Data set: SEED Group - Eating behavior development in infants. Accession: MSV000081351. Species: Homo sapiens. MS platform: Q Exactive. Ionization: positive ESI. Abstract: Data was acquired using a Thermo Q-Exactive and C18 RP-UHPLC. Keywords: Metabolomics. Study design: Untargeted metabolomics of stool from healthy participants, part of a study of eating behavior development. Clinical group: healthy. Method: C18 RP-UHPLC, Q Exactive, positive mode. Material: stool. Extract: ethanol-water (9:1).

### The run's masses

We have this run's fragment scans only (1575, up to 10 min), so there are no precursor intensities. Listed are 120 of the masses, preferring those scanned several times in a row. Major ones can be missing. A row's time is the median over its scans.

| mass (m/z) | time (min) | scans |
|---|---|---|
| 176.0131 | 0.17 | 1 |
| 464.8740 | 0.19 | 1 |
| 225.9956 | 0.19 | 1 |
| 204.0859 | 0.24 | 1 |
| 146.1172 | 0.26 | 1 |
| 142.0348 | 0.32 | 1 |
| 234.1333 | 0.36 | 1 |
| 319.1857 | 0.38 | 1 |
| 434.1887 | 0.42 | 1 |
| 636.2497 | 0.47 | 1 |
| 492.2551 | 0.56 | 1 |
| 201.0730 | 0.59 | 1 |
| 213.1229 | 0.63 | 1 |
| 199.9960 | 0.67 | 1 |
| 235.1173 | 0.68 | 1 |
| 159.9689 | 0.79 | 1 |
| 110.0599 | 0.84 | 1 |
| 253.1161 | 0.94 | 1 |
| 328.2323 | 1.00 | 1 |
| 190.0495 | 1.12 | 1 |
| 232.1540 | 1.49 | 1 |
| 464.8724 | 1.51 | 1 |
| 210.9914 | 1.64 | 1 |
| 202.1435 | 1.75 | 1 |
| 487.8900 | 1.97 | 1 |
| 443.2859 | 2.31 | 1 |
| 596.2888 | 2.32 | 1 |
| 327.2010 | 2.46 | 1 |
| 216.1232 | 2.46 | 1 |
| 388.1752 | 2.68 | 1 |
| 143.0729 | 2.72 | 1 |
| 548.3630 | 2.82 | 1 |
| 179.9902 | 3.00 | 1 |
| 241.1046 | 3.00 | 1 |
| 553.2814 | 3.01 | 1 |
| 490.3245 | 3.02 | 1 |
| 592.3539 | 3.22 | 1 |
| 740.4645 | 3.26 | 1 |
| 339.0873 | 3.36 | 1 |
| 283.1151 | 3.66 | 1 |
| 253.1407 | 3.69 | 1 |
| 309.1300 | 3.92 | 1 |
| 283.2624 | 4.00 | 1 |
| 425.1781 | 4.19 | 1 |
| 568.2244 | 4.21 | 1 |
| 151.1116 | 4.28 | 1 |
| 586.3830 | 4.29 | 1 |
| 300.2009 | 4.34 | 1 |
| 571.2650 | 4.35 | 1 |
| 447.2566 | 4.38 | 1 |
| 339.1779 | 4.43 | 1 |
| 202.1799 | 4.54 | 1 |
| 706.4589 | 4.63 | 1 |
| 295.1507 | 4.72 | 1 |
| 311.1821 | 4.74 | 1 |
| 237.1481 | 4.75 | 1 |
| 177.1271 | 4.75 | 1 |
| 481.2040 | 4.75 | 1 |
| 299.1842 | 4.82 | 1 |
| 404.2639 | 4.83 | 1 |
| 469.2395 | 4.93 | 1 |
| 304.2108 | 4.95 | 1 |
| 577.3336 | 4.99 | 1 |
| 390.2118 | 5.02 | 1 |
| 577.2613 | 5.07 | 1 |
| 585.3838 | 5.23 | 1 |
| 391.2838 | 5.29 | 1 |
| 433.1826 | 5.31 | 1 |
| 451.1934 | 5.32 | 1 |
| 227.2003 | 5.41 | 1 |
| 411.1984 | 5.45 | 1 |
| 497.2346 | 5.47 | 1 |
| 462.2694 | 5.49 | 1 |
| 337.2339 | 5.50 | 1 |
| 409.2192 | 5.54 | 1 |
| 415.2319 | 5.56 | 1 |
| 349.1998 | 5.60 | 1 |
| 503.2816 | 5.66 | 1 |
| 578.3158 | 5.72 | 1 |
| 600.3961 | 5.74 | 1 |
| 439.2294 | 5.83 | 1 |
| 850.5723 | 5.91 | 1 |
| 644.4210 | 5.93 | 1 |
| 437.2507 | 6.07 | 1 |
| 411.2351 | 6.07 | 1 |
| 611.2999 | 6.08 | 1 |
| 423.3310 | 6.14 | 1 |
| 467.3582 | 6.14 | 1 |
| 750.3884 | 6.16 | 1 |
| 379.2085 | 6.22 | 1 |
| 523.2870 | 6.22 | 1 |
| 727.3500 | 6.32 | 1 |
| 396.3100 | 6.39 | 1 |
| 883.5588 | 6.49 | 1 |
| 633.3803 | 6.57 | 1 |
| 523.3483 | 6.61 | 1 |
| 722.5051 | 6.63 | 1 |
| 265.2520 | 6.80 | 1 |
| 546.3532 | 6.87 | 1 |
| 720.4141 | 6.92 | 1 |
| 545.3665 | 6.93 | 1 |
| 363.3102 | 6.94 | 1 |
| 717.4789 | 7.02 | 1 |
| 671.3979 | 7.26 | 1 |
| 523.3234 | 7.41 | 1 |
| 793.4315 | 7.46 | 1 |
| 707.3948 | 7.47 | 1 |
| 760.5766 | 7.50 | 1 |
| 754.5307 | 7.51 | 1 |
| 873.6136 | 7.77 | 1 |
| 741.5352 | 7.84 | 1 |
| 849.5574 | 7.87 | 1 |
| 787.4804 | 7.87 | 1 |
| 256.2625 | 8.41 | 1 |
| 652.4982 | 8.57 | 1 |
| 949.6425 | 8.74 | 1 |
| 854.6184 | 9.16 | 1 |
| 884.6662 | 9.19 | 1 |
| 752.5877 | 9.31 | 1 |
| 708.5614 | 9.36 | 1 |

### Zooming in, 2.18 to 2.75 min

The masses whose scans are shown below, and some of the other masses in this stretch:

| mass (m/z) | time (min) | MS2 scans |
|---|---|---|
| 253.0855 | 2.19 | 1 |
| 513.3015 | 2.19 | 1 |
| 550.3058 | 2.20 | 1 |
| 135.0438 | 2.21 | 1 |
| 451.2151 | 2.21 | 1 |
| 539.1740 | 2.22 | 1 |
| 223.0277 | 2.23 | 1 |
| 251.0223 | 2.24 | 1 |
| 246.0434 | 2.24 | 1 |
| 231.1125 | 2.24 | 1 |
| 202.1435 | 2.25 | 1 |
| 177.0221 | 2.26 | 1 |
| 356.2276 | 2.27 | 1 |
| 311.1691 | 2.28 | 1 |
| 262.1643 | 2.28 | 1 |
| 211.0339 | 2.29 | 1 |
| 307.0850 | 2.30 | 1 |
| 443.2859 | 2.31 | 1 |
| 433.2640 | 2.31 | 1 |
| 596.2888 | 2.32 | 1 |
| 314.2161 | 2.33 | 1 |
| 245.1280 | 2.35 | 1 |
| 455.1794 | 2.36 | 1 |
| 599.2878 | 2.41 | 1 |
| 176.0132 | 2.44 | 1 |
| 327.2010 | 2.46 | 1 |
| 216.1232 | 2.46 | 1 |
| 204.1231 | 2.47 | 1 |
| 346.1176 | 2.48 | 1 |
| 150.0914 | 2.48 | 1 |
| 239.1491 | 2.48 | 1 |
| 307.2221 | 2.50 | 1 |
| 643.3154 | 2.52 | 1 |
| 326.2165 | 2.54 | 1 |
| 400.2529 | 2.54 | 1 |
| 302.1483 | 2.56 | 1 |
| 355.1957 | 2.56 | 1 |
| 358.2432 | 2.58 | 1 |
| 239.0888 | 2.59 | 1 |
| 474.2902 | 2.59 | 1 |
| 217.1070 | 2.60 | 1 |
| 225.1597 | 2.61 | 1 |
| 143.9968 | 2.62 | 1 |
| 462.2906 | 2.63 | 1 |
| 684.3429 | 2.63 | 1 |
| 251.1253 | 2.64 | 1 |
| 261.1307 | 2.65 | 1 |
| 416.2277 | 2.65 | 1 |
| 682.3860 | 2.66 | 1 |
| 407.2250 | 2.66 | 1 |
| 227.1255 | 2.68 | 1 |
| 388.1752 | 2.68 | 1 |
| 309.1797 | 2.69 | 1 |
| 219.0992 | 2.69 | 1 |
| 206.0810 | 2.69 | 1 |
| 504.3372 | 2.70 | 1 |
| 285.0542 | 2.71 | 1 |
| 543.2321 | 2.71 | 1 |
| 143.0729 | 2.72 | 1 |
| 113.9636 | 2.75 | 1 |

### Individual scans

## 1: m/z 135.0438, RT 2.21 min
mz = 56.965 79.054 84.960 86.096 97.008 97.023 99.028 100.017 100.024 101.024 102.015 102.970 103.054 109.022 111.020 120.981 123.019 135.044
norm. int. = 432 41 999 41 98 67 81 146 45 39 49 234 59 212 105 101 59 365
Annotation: Likely calcium adduct ion: CaC2H11N2O2+.

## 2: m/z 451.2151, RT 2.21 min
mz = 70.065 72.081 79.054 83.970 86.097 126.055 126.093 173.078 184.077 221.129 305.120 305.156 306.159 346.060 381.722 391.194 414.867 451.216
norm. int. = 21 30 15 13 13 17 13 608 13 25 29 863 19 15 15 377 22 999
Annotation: Ion C18H36NaO11+, likely [M+Na]+ of C18H36O11; structure open.
Peak assignments:
173.078 = C6H14NaO4+
305.156 = C12H26NaO7+
391.194 = C16H32NaO9+ (loss of C2H4O2)
451.216 = precursor

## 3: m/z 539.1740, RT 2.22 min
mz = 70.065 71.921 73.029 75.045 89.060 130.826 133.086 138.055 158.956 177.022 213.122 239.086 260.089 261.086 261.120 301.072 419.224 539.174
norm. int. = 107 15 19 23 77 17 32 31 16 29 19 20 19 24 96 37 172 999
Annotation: Small ions: 138.055 C7H8NO2+, 89.060 C4H9O2+, 75.045 C3H7O2+, 73.029 C3H5O2+, 70.065 C4H8N+. Possible markers: 89.060 (polyethylene glycol unit), 70.065 (proline immonium). Formula: undetermined. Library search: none.

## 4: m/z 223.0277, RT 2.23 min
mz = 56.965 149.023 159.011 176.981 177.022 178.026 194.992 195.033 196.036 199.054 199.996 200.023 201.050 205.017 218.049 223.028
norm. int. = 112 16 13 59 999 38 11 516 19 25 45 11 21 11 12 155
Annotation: Likely calcium adduct ion: CaC9H11O4+.

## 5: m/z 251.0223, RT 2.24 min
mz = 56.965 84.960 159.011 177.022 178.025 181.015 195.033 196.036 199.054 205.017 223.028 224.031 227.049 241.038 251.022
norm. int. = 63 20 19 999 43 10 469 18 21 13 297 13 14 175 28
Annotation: Likely calcium adduct ion: CaC10H11O5+.

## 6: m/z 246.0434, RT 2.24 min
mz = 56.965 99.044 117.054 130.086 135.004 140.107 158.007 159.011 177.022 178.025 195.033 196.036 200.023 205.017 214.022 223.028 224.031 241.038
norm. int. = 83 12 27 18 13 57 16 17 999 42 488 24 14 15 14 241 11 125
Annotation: Likely calcium adduct ion: CaC11H12NO3+.

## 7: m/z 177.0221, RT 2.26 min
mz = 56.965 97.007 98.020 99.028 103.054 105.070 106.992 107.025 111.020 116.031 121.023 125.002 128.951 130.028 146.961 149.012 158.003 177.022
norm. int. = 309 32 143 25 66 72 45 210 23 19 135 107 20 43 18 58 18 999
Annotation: Formula: undetermined. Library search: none.

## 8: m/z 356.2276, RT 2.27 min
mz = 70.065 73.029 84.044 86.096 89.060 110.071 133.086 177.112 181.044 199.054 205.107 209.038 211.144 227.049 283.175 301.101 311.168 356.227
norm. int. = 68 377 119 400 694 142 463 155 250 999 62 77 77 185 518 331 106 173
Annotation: Best ion formula, uncertain: C15H34NO8+. Another ion of the same compound would help confirm this.
Peak assignments:
70.065 = C4H8N+
73.029 = C3H5O2+
84.044 = C4H6NO+
86.096 = C5H12N+
89.060 = C4H9O2+
177.112 = C8H17O4+
283.175 = C12H27O7+ (loss of C3H7NO)
356.227 = precursor

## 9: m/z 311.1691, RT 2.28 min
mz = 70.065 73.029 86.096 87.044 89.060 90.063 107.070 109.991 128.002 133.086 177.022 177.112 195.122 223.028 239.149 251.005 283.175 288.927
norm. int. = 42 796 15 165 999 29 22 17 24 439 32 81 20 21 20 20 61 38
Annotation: Likely O=COCCOCCOCCOCCOCCOCCO (C13H26O8, [M+H]+).
Peak assignments:
73.029 = C3H5O2+
87.044 = C4H7O2+
89.060 = C4H9O2+
177.112 = C8H17O4+
283.175 = C12H27O7+ (loss of CO)
Possible structures for C13H26O8 [M+H]+ (probability):
70% O=COCCOCCOCCOCCOCCOCCO
3% O=C(O)CCOCCOCCOCCOCCOCCO
27% none of these

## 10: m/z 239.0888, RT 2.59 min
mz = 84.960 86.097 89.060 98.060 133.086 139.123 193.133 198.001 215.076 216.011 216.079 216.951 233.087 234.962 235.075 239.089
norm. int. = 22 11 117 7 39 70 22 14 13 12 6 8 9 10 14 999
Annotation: [M+Na]+ of C10H16O5; best candidate, uncertain: Lactone G (AA-DEG), O=C1CCCCC(=O)OCCOCCO1. Another ion of the same compound would help confirm this.
Peak assignments:
89.060 = C4H9O2+
239.089 = precursor

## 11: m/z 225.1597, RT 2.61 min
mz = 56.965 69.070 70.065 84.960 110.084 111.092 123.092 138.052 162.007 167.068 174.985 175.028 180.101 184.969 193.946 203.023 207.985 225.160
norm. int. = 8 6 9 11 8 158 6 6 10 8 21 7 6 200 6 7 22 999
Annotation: Ion formula C12H21N2O2+; adduct and structure open. This scan alone may not settle the call.

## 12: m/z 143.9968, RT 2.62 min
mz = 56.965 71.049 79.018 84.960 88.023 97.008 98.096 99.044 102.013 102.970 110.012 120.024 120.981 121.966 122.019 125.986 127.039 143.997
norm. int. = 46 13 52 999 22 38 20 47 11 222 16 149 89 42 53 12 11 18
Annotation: Likely inorganic or metal-containing ion. This scan alone may not settle the call.

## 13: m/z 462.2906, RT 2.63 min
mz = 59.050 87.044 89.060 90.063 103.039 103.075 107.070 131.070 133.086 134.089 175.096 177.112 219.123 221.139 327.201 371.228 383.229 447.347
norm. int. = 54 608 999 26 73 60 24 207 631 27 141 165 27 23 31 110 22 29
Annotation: Tentatively OCCOCCOCCOCCOCCOCCOCCOCCOCCOCO or a related isomer (C19H40O11, [M+NH4]+).
Peak assignments:
59.050 = C3H7O+
87.044 = C4H7O2+
89.060 = C4H9O2+
103.039 = C4H7O3+
103.075 = C5H11O2+
131.070 = C6H11O3+
175.096 = C8H15O4+
177.112 = C8H17O4+
371.228 = C16H35O9+ (loss of C3H9NO2)

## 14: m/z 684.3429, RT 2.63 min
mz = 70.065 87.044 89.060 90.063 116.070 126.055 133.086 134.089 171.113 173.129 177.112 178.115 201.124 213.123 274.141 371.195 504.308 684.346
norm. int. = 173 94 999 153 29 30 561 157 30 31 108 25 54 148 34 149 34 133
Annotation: Best ion formula, uncertain: C28H55NNaO16+. Another ion of the same compound would help confirm this.
Peak assignments:
70.065 = C4H8N+
87.044 = C4H7O2+
89.060 = C4H9O2+
177.112 = C8H17O4+
371.195 = C18H29NO7+•
684.346 = precursor

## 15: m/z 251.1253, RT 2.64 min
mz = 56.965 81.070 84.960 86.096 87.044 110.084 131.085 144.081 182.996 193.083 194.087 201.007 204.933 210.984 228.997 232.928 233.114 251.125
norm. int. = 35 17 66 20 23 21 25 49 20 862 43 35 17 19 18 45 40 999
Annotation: Ion C12H20NaO4+, likely [M+Na]+ of C12H20O4; structure open.
Peak assignments:
193.083 = C9H14NaO3+ (loss of C3H6O)
233.114 = C12H18NaO3+ (loss of H2O)
251.125 = precursor

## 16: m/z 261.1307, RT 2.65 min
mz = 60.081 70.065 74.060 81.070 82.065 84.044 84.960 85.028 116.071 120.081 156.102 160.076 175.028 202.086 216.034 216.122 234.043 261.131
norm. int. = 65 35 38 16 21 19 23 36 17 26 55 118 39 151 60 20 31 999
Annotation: Small ions: 156.102 C8H14NO2+, 120.081 C8H10N+, 116.071 C5H10NO2+, 84.044 C4H6NO+, 82.065 C5H8N+, 81.070 C6H9+, 74.060 C3H8NO+, 70.065 C4H8N+, 60.081 C3H10N+. Possible markers: 120.081 (phenylalanine immonium), 70.065 (proline immonium). Formula: undetermined. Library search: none.

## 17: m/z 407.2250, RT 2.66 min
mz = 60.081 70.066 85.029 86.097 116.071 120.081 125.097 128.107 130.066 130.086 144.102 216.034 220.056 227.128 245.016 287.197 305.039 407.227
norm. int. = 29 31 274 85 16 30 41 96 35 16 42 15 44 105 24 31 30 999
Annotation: Small ions: 144.102 C7H14NO2+, 130.086 C6H12NO2+, 128.107 C7H14NO+, 120.081 C8H10N+, 116.071 C5H10NO2+, 86.097 C5H12N+, 85.029 C4H5O2+, 70.066 C4H8N+, 60.081 C3H10N+. Possible markers: 86.097 (leucine or isoleucine immonium), 85.029 (the acylcarnitine marker). Formula: undetermined. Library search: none.

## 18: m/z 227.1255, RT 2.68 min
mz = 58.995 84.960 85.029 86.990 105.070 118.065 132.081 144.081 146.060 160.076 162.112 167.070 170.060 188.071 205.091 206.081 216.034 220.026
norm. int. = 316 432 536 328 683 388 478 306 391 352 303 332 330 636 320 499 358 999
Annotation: Small ions: 162.112 C7H16NO3+, 144.081 C10H10N+, 132.081 C9H10N+, 118.065 C8H8N+. Formula: undetermined. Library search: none.

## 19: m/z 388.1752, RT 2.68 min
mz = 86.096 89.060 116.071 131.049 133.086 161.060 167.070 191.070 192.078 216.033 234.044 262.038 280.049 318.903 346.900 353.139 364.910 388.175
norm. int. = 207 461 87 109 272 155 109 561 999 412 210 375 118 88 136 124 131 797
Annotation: Best ion formula, uncertain: C21H26NO6+.
Peak assignments:
86.096 = C5H12N+
116.071 = C5H10NO2+
131.049 = C9H7O+
161.060 = C10H9O2+
167.070 = C9H11O3+
191.070 = C11H11O3+
192.078 = C11H12O3+•
353.139 = C21H21O5+ (loss of H2O + NH3)
388.175 = precursor

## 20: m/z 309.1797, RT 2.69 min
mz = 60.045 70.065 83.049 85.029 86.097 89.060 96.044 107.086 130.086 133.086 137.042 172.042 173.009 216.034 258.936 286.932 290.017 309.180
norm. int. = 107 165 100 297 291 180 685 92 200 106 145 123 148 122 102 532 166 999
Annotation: Best ion formula, uncertain: C16H25N2O4+. This scan alone may not settle the call.
Peak assignments:
60.045 = C2H6NO+
70.065 = C4H8N+
83.049 = C5H7O+
85.029 = C4H5O2+
86.097 = C5H12N+
96.044 = C5H6NO+
107.086 = C8H11+
130.086 = C6H12NO2+
309.180 = precursor

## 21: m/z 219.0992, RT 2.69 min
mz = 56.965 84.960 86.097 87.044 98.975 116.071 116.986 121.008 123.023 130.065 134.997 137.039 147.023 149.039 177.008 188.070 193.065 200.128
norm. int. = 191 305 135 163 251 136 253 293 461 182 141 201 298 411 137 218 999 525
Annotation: Small ions: 116.071 C5H10NO2+, 87.044 C4H7O2+, 86.097 C5H12N+. Formula: undetermined. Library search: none.

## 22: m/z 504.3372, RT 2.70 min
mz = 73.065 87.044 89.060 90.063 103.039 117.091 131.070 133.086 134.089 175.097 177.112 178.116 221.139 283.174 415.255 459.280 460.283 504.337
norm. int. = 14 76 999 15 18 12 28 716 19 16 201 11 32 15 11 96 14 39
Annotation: [M+NH4]+ of C22H46O11; best candidate, uncertain: CCOCCOCCOCCOCCOCCOCCOCCOCCOCCOCCO. Likely class: Organooxygen compounds.
Peak assignments:
87.044 = C4H7O2+
89.060 = C4H9O2+
177.112 = C8H17O4+
459.280 = C20H43O11+ (loss of C2H7N)
504.337 = precursor
Possible structures for C22H46O11 [M+NH4]+ (probability):
64% CCOCCOCCOCCOCCOCCOCCOCCOCCOCCOCCO
3% OCCOCCOCCOCCOCCCCOCCOCCOCCOCCOCCO
33% none of these

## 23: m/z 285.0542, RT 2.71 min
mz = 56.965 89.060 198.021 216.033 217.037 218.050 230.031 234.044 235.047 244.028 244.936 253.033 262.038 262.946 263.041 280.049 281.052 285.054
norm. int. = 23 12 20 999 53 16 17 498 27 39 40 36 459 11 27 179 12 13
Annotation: Likely calcium adduct ion: CaC13H13N2O3+.

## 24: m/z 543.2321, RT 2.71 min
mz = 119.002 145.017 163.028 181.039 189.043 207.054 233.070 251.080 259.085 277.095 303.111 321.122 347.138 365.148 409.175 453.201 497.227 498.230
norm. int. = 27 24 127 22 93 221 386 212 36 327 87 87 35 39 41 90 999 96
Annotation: Best ion formula, uncertain: C26H36N2NaO9+. Another ion of the same compound would help confirm this.
Peak assignments:
277.095 = C15H14N2NaO2+
303.111 = C17H16N2NaO2+
497.227 = C25H34N2NaO7+ (loss of CH2O2)

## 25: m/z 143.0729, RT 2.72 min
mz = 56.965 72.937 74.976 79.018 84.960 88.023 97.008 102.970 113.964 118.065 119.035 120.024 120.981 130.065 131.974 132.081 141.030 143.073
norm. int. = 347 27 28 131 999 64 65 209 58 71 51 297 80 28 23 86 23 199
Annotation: Formula: undetermined. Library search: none.

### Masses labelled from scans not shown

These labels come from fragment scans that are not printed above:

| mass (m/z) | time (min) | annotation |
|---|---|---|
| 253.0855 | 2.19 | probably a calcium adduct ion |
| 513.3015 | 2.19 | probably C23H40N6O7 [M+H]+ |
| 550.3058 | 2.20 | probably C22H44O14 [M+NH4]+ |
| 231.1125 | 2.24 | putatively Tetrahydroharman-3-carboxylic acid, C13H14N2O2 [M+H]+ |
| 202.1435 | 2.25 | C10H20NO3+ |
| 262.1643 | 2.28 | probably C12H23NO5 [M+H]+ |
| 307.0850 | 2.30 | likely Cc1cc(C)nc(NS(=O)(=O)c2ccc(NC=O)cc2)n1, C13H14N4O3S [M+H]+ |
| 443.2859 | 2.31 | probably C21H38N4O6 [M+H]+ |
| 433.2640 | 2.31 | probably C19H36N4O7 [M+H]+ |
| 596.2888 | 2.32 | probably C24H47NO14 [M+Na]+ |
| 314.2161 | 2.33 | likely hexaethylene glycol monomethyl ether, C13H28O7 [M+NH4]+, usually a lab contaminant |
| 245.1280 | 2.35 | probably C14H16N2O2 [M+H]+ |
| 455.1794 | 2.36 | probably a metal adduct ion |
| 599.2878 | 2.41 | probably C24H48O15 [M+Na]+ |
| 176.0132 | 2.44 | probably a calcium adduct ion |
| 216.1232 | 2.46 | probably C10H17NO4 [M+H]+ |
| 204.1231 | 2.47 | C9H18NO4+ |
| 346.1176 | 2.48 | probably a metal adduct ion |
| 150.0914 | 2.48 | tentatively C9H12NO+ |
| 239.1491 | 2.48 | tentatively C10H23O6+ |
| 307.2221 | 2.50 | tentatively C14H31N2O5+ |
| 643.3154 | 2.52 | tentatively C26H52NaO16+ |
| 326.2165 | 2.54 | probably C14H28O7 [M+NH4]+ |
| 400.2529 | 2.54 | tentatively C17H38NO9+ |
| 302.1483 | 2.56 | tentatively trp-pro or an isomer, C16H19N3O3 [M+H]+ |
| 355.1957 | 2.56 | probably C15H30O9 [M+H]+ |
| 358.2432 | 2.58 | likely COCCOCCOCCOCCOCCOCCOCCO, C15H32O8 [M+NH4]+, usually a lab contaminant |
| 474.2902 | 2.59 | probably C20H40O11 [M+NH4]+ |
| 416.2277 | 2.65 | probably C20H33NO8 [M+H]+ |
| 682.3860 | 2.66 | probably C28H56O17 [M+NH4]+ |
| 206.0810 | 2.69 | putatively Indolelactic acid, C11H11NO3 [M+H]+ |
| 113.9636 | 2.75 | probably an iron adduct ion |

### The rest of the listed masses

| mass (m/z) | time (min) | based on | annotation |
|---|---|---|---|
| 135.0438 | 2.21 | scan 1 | probably a calcium adduct ion |
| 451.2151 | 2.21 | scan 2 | probably C18H36O11 [M+Na]+ |
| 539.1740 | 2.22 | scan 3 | unassigned |
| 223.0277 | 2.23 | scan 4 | probably a calcium adduct ion |
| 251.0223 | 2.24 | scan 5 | probably a calcium adduct ion |
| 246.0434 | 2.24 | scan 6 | probably a calcium adduct ion |
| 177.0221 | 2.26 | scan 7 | unassigned |
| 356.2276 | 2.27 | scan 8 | tentatively C15H34NO8+ |
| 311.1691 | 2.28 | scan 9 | likely O=COCCOCCOCCOCCOCCOCCO, C13H26O8 [M+H]+, usually a lab contaminant |
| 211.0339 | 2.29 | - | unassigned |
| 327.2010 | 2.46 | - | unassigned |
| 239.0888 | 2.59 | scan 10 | tentatively Lactone G (AA-DEG), C10H16O5 [M+Na]+, usually a lab contaminant |
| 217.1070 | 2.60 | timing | probably [M+H]+ of the molecule that gives 239.0888 (tentatively Lactone G (AA-DEG)), usually a lab contaminant |
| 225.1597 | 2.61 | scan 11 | probably C12H21N2O2+ |
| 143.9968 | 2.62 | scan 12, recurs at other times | probably an inorganic or metal-containing ion (perhaps background, or a peak's tail) |
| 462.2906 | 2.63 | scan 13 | tentatively OCCOCCOCCOCCOCCOCCOCCOCCOCCOCO or an isomer, C19H40O11 [M+NH4]+, usually a lab contaminant |
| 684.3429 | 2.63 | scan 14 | tentatively C28H55NNaO16+ |
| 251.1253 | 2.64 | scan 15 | probably C12H20O4 [M+Na]+ |
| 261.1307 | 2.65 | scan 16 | unassigned |
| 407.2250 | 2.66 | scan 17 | unassigned |
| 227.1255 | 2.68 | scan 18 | unassigned |
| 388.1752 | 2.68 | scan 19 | tentatively C21H26NO6+ |
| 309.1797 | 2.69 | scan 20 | tentatively C16H25N2O4+ |
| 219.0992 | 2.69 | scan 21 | unassigned |
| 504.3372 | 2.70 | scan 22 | tentatively CCOCCOCCOCCOCCOCCOCCOCCOCCOCCOCCO, C22H46O11 [M+NH4]+, usually a lab contaminant |
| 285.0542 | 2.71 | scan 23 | probably a calcium adduct ion |
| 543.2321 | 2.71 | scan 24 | tentatively C26H36N2NaO9+ |
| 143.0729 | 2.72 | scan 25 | unassigned |

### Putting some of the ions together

- At 2.59 min, 2 masses probably come from one molecule, tentatively Lactone G (AA-DEG) (C10H16O5), usually a lab contaminant: 239.0888 [M+Na]+ and 217.1070 [M+H]+.